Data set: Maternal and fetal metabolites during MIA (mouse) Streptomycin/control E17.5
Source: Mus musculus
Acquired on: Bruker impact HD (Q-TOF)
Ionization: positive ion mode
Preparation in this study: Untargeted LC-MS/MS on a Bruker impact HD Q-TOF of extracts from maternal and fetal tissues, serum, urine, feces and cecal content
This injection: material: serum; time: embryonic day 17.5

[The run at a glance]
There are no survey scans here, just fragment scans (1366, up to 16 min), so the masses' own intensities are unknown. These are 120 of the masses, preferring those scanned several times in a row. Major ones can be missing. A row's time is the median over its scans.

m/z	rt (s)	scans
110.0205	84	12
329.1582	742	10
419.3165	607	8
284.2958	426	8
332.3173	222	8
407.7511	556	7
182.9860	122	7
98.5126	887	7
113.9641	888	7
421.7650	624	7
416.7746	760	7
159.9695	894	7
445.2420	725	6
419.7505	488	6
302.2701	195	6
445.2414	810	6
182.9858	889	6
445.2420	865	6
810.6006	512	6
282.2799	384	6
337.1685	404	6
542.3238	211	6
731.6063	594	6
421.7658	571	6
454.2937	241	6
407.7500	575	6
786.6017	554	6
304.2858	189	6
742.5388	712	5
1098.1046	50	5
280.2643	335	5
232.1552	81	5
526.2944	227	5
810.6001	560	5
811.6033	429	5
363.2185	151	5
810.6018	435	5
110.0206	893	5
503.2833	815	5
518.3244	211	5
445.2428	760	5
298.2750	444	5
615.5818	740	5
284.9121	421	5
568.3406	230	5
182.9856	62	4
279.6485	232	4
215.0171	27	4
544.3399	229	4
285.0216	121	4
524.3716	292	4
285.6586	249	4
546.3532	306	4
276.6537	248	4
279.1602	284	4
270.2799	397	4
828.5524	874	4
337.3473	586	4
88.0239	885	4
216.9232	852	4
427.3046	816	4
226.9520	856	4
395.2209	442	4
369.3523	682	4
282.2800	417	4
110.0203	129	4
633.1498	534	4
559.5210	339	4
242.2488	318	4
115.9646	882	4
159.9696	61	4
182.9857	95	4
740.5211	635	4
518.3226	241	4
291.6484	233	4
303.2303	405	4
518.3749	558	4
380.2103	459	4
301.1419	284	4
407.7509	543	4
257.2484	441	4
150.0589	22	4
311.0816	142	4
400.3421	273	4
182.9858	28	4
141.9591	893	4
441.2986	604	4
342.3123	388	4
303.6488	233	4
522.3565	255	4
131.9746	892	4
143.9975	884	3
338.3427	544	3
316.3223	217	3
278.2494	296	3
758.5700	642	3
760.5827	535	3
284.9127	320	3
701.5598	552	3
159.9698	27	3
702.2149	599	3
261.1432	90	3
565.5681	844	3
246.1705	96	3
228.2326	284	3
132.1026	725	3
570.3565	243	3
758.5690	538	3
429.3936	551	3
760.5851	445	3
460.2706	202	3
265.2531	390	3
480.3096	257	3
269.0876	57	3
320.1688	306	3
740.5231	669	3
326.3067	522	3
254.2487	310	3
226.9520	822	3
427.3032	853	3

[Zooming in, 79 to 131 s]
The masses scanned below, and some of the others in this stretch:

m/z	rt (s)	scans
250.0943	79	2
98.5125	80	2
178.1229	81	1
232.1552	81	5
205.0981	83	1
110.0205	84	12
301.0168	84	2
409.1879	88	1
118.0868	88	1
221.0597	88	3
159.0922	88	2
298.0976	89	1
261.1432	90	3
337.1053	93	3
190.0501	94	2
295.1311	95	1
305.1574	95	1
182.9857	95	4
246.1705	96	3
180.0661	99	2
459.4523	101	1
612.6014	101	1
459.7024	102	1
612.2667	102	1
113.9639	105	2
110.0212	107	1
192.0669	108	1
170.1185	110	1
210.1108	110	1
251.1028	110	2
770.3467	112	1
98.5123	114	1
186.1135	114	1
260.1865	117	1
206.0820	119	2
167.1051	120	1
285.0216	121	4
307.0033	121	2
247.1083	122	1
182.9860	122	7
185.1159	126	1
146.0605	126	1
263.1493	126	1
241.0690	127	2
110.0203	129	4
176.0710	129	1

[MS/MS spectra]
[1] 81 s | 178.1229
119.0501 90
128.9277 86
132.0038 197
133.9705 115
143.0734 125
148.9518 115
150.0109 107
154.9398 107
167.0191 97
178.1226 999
Best ion formula, uncertain: C11H16NO+. The call may need more than this one scan.

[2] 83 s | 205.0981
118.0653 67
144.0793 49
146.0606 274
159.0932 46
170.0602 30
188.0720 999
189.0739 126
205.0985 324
Putatively Tryptophan (C11H12N2O2, [M+H]+): NC(Cc1c[nH]c2ccccc12)C(=O)O Alternative with the same formula: O=C(O)CNCc1c[nH]c2ccccc12.
Peaks:
- 205.0985: precursor
- 188.0720: C11H10NO2+ (NH3 lost)
- 170.0602: C11H8NO+ (H2O + NH3 lost)
- 159.0932: C10H11N2+ (CH2O2 lost)
- 146.0606: C9H8NO+ (C2H5NO lost)
- 118.0653: C8H8N+ (C3H5NO2 lost)

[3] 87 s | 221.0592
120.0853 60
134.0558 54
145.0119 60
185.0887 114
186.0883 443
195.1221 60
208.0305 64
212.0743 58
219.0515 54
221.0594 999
Ion formula C10H10ClN4+; adduct and structure open. A better scan would help confirm this.

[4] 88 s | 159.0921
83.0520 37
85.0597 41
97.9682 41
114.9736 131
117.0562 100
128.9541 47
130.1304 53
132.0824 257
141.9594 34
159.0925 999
C10H11N2+; most likely C10H10N2 as [M+H]+. No structure assigned.

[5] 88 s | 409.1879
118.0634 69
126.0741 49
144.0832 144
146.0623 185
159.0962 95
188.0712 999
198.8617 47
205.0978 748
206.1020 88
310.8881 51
Elutes with scan 2, and the two masses fit one molecule, C11H12N2O2, as [M+H]+ there and [2M+H]+ here. So this ion is probably C22H25N4O4+.
Peaks:
- 205.0978: C11H13N2O2+
- 188.0712: C11H10NO2+

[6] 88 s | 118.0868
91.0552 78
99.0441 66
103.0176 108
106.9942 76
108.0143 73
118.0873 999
Best ion formula, uncertain: C5H12NO2+.

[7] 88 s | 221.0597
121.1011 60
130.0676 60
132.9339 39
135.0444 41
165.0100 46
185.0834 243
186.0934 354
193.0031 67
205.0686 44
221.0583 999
Best ion formula, uncertain: C10H10ClN4+. A better scan would help confirm this.

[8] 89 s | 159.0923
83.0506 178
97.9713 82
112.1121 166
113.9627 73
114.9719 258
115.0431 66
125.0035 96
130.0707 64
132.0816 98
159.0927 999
Ion formula C10H11N2+; adduct and structure open. A better scan would help confirm this.

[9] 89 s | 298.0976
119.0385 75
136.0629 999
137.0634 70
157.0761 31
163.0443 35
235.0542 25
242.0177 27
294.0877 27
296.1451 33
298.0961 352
Tentatively 5'-methylthioadenosine, CSCC1OC(n2cnc3c(N)ncnc32)C(O)C1O or a related isomer (C11H15N5O3S, [M+H]+). Confidence 0.62.
Structure candidates for C11H15N5O3S [M+H]+, most likely first:
- 5'-methylthioadenosine, CSCC1OC(n2cnc3c(N)ncnc32)C(O)C1O 35%
- none of these 65%
Peaks:
- 298.0961: precursor
- 136.0629: C5H6N5+ (C6H10O3S lost)

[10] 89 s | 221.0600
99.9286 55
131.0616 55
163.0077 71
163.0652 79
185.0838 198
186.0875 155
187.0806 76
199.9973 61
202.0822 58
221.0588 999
Ion formula C10H10ClN4+; adduct and structure open. A better scan would help confirm this.

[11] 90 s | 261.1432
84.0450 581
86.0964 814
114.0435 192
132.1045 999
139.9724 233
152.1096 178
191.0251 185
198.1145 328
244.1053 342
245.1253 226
Formula: undetermined. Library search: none.

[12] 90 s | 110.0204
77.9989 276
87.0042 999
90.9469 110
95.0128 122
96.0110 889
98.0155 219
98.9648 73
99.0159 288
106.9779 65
Likely inorganic or metal-containing ion. Confidence 0.81.

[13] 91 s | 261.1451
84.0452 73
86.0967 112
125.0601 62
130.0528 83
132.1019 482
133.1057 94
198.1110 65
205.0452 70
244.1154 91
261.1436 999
Tentatively gamma-Glutamylleucine, CC(C)CC(NC(=O)CCC(N)C(=O)O)C(=O)O or a related isomer (C11H20N2O5, [M+H]+). Confidence 0.58. Class: Carboxylic acids and derivatives.
Structure candidates for C11H20N2O5 [M+H]+, most likely first:
- gamma-Glutamylleucine, CC(C)CC(NC(=O)CCC(N)C(=O)O)C(=O)O 32%
- gamma-Glu-Ile, CCC(C)C(NC(=O)CCC(N)C(=O)O)C(=O)O 25%
- 2-[[(4S)-4-amino-4-carboxybutanoyl]amino]hexanoic acid, CCCCC(NC(=O)CCC(N)C(=O)O)C(=O)O 10%
- none of these 33%
Peaks:
- 261.1436: precursor
- 132.1019: C6H14NO2+ (C5H7NO3 lost)
- 125.0601: C7H9O2+ (C4H12N2O3 lost)
- 86.0967: C5H12N+ (C6H9NO5 lost)
- 84.0452: C4H6NO+ (C7H15NO4 lost)

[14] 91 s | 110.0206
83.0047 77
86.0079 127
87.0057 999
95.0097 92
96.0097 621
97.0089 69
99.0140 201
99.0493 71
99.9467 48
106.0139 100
Likely inorganic or metal-containing ion. A better scan would help confirm this. Confidence 0.90.

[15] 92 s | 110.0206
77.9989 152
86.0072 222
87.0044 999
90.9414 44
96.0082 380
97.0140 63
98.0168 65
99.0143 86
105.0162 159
Likely inorganic or metal-containing ion. A better scan would help confirm this. Confidence 0.90.

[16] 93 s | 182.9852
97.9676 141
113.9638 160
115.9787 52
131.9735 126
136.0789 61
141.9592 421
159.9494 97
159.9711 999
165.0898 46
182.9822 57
Likely inorganic or metal-containing ion. Confidence 0.80.

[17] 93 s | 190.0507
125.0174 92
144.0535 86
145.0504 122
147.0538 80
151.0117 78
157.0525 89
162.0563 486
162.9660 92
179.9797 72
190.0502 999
Ion formula C10H8NO3+; adduct and structure open. A better scan would help confirm this.

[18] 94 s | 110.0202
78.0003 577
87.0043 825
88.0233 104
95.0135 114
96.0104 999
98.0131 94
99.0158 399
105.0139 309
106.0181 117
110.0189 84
Likely inorganic or metal-containing ion. A better scan would help confirm this. Confidence 0.79.

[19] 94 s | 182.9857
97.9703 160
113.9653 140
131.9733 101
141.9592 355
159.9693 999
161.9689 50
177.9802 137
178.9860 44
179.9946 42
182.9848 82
Likely inorganic or metal-containing ion. Confidence 0.80.

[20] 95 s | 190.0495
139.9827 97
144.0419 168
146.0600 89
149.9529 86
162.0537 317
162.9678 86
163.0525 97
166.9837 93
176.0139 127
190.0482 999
Mass differences fit CO to 162.0537, CO2 to 146.0600. Formula: undetermined. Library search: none.

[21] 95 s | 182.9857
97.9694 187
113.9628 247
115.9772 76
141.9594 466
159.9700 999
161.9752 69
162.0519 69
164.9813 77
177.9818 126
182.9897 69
Likely inorganic or metal-containing ion. Confidence 0.80.

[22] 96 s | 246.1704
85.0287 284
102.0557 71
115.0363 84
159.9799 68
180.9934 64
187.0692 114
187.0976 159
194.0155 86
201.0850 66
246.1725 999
Ion formula C12H24NO4+; adduct and structure open.

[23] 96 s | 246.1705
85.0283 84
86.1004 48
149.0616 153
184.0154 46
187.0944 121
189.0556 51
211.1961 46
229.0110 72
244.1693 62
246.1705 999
Best ion formula, uncertain: C12H24NO4+. A better scan would help confirm this.

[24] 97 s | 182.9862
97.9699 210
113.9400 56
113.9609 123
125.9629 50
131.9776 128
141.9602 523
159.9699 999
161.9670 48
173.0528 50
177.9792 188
Likely inorganic or metal-containing ion. Confidence 0.80.

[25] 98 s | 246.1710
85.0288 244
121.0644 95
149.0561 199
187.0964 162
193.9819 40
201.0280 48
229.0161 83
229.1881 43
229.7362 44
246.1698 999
Best ion formula, uncertain: C12H24NO4+.

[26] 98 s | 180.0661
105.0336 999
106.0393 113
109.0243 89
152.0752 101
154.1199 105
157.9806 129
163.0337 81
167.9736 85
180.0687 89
Ion formula C9H10NO3+; adduct and structure open. Confidence 0.97.
Peaks:
- 105.0336: C7H5O+ (C2H5NO2 lost)

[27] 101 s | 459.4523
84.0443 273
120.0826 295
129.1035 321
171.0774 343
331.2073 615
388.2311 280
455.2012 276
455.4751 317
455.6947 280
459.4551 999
Formula: undetermined. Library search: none.

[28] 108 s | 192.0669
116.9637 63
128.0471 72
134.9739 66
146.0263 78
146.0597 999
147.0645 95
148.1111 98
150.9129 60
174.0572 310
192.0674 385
C10H10NO3+; most likely C10H9NO3 as [M+H]+. No structure assigned. A better scan would help confirm this. Confidence 0.79.
Structure candidates for C10H9NO3 [M+H]+, most likely first:
- (2-oxo-2,3-dihydro-1H-indol-3-yl)acetic acid, O=C(O)CC1C(O)=Nc2ccccc21 44%
- 5-hydroxyindole-3-acetic acid, O=C(O)Cc1c[nH]c2ccc(O)cc12 4%
- none of these 52%
Peaks:
- 192.0674: precursor
- 146.0597: C9H8NO+ (CH2O2 lost)

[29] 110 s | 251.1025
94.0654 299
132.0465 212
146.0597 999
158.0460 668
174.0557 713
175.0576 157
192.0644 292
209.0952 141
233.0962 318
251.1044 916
Likely 2-acetamido-4-(2-aminophenyl)-4-oxobutanoic acid, CC(=O)NC(CC(=O)c1ccccc1N)C(=O)O (C12H14N2O4, [M+H]+). Confidence 0.83.
Structure candidates for C12H14N2O4 [M+H]+, most likely first:
- 2-acetamido-4-(2-aminophenyl)-4-oxobutanoic acid, CC(=O)NC(CC(=O)c1ccccc1N)C(=O)O 83%
- none of these 17%
Peaks:
- 251.1044: precursor
- 192.0644: C10H10NO3+ from *C(CC(=O)c1ccccc1N)C(=O)O
- 174.0557: C10H8NO2+ (C2H7NO2 lost)
- 158.0460: C6H8NO4+ from *C(=O)CC(NC(C)=O)C(=O)O
- 146.0597: C9H8NO+ (C3H7NO3 lost)
- 94.0654: C6H8N+ from *c1ccccc1N

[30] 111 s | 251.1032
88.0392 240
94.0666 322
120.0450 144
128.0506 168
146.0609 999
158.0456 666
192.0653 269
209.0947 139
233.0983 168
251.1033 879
Tentatively 2-acetamido-4-(2-aminophenyl)-4-oxobutanoic acid, CC(=O)NC(CC(=O)c1ccccc1N)C(=O)O or a related isomer (C12H14N2O4, [M+H]+). Confidence 0.55.
Structure candidates for C12H14N2O4 [M+H]+, most likely first:
- 2-acetamido-4-(2-aminophenyl)-4-oxobutanoic acid, CC(=O)NC(CC(=O)c1ccccc1N)C(=O)O 43%
- 2-acetamido-4-anilino-4-oxobutanoic acid, CC(=O)NC(CC(=O)Nc1ccccc1)C(=O)O 26%
- none of these 31%
Peaks:
- 251.1033: precursor
- 192.0653: C10H10NO3+ (C2H5NO lost)
- 158.0456: C6H8NO4+ (C6H7N lost)
- 146.0609: C9H8NO+ (C3H7NO3 lost)
- 128.0506: C9H6N+ (C3H9NO4 lost)
- 120.0450: C7H6NO+ (C5H9NO3 lost)
- 94.0666: C6H8N+ (C6H7NO4 lost)
- 88.0392: C3H6NO2+ (C9H9NO2 lost)

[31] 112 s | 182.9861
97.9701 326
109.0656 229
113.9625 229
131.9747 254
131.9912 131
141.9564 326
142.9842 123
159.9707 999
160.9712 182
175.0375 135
Likely inorganic or metal-containing ion. Confidence 0.80.

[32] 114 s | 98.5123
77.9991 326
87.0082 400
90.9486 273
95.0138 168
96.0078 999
Formula: undetermined. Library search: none.

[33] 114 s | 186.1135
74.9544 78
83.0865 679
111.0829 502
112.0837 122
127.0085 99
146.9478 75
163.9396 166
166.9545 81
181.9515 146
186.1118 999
Best ion formula, uncertain: C9H16NO3+.

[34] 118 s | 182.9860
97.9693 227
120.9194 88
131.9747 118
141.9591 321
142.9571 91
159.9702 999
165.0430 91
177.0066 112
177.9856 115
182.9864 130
Likely inorganic or metal-containing ion. Confidence 0.80.

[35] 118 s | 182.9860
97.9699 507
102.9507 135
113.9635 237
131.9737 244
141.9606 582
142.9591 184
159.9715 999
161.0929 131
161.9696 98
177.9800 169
Likely inorganic or metal-containing ion. Confidence 0.80.

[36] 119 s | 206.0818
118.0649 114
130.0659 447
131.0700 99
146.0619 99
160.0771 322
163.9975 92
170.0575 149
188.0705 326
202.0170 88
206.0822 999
Formula C11H11NO3, ion [M+H]+. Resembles Indolelactic acid (O=C(O)C(O)Cc1c[nH]c2ccccc12) but not peak for peak; possibly an isomer.
Peaks:
- 206.0822: precursor
- 188.0705: C11H10NO2+ (H2O lost)
- 160.0771: C10H10NO+ (CH2O2 lost)
- 130.0659: C9H8N+ (C2H4O3 lost)
- 118.0649: C8H8N+ (C3H4O3 lost)

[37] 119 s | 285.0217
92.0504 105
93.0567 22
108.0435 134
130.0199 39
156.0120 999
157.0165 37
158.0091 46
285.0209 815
[M+H]+ of C10H9ClN4O2S; best candidate, uncertain: Sulfachloropyridazine, Nc1ccc(S(=O)(=O)Nc2ccc(Cl)nn2)cc1. Confidence 0.61.
Structure candidates for C10H9ClN4O2S [M+H]+, most likely first:
- Sulfachloropyridazine, Nc1ccc(S(=O)(=O)Nc2ccc(Cl)nn2)cc1 61%
- Sulfaclozine, Nc1ccc(S(=O)(=O)Nc2cncc(Cl)n2)cc1 4%
- none of these 35%
Peaks:
- 285.0209: precursor
- 156.0120: C6H6NO2S+ (C4H4ClN3 lost)
- 92.0504: C6H6N+ (C4H4ClN3O2S lost)

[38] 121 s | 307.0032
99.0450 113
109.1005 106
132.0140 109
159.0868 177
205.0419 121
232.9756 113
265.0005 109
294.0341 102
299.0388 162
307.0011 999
Appears at about the same time as scan 37, and together they fit one molecule, C10H9ClN4O2S, as [M+H]+ there and [M+Na]+ here. The ion is then C10H9ClN4NaO2S+.

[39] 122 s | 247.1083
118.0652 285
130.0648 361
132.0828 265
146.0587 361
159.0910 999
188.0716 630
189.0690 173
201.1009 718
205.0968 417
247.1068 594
[M+CH3CN+H]+ of C11H11NO3; best candidate, uncertain: Indolelactic acid, O=C(O)C(O)Cc1c[nH]c2ccccc12. Another ion of the same compound would help confirm this. Confidence 0.54.
Peaks:
- 247.1068: precursor
- 205.0968: C11H13N2O2+ (C2H2O lost)
- 188.0716: C11H10NO2+ (C2H5NO lost)
- 159.0910: C10H11N2+ (C3H4O3 lost)
- 130.0648: C9H8N+ (C4H7NO3 lost)
- 118.0652: C8H8N+ (C5H7NO3 lost)

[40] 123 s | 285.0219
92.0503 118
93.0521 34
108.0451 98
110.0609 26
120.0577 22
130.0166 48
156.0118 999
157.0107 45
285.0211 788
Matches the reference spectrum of Sulfachloropyridazine. Formula C10H9ClN4O2S, ion [M+H]+, structure Nc1ccc(S(=O)(=O)Nc2ccc(Cl)nn2)cc1. Alternative with the same formula: Sulfaclozine (Nc1ccc(S(=O)(=O)Nc2cncc(Cl)n2)cc1).
Peaks:
- 285.0211: precursor
- 156.0118: C6H6NO2S+ (C4H4ClN3 lost)
- 130.0166: C4H5ClN3+ (C6H5NO2S lost)
- 110.0609: C6H8NO+ (C4H2ClN3OS lost)
- 108.0451: C6H6NO+ (C4H4ClN3OS lost)
- 92.0503: C6H6N+ (C4H4ClN3O2S lost)

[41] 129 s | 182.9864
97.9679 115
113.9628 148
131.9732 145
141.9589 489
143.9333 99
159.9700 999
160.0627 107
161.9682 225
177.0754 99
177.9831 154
Likely inorganic or metal-containing ion. Confidence 0.80.

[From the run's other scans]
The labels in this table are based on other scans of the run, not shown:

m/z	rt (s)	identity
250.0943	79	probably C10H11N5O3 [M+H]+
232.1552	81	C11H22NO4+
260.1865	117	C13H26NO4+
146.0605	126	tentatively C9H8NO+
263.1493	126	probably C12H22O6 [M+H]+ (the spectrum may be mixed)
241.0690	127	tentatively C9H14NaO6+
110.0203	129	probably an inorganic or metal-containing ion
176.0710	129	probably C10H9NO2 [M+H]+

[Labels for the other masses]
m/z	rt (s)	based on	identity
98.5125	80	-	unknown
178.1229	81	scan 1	tentatively C11H16NO+
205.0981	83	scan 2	putatively Tryptophan or an isomer, C11H12N2O2 [M+H]+
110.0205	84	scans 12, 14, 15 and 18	probably an inorganic or metal-containing ion
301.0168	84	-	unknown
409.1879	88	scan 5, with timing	probably [2M+H]+ of the molecule that gives 205.0981 (putatively Tryptophan or an isomer)
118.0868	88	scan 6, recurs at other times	tentatively C5H12NO2+ (perhaps background, or a peak's tail)
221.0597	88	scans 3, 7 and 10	probably C10H10ClN4+
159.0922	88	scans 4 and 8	probably C10H10N2 [M+H]+
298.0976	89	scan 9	tentatively 5'-methylthioadenosine or an isomer, C11H15N5O3S [M+H]+
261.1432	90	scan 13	tentatively gamma-Glutamylleucine or an isomer, C11H20N2O5 [M+H]+
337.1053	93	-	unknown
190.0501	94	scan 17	probably C10H8NO3+
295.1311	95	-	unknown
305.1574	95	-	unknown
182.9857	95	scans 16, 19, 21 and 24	probably an inorganic or metal-containing ion
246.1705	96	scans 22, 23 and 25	probably C12H24NO4+
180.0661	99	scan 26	C9H10NO3+
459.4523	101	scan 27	unknown
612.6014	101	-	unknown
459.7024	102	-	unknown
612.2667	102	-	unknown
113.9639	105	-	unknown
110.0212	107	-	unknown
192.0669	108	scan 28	probably C10H9NO3 [M+H]+
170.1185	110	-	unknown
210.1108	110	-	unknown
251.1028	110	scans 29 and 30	likely 2-acetamido-4-(2-aminophenyl)-4-oxobutanoic acid, C12H14N2O4 [M+H]+
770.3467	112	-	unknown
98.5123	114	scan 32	unknown
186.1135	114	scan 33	tentatively C9H16NO3+
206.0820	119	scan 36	tentatively Indolelactic acid or an isomer, C11H11NO3 [M+H]+
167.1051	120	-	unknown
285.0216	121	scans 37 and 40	putatively Sulfachloropyridazine or an isomer, C10H9ClN4O2S [M+H]+, often an added standard
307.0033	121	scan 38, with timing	probably [M+Na]+ of the molecule that gives 285.0216 (putatively Sulfachloropyridazine or an isomer), often an added standard
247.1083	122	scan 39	tentatively Indolelactic acid, C11H11NO3 [M+CH3CN+H]+
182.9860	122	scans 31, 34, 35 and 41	probably an inorganic or metal-containing ion
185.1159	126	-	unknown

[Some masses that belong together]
- At 83 s, 2 masses probably come from one molecule, putatively Tryptophan or an isomer (C11H12N2O2): 205.0981 [M+H]+ and 409.1879 [2M+H]+.
- At 121 s, 2 masses probably come from one molecule, putatively Sulfachloropyridazine or an isomer (C10H9ClN4O2S), often an added standard: 285.0216 [M+H]+ and 307.0033 [M+Na]+.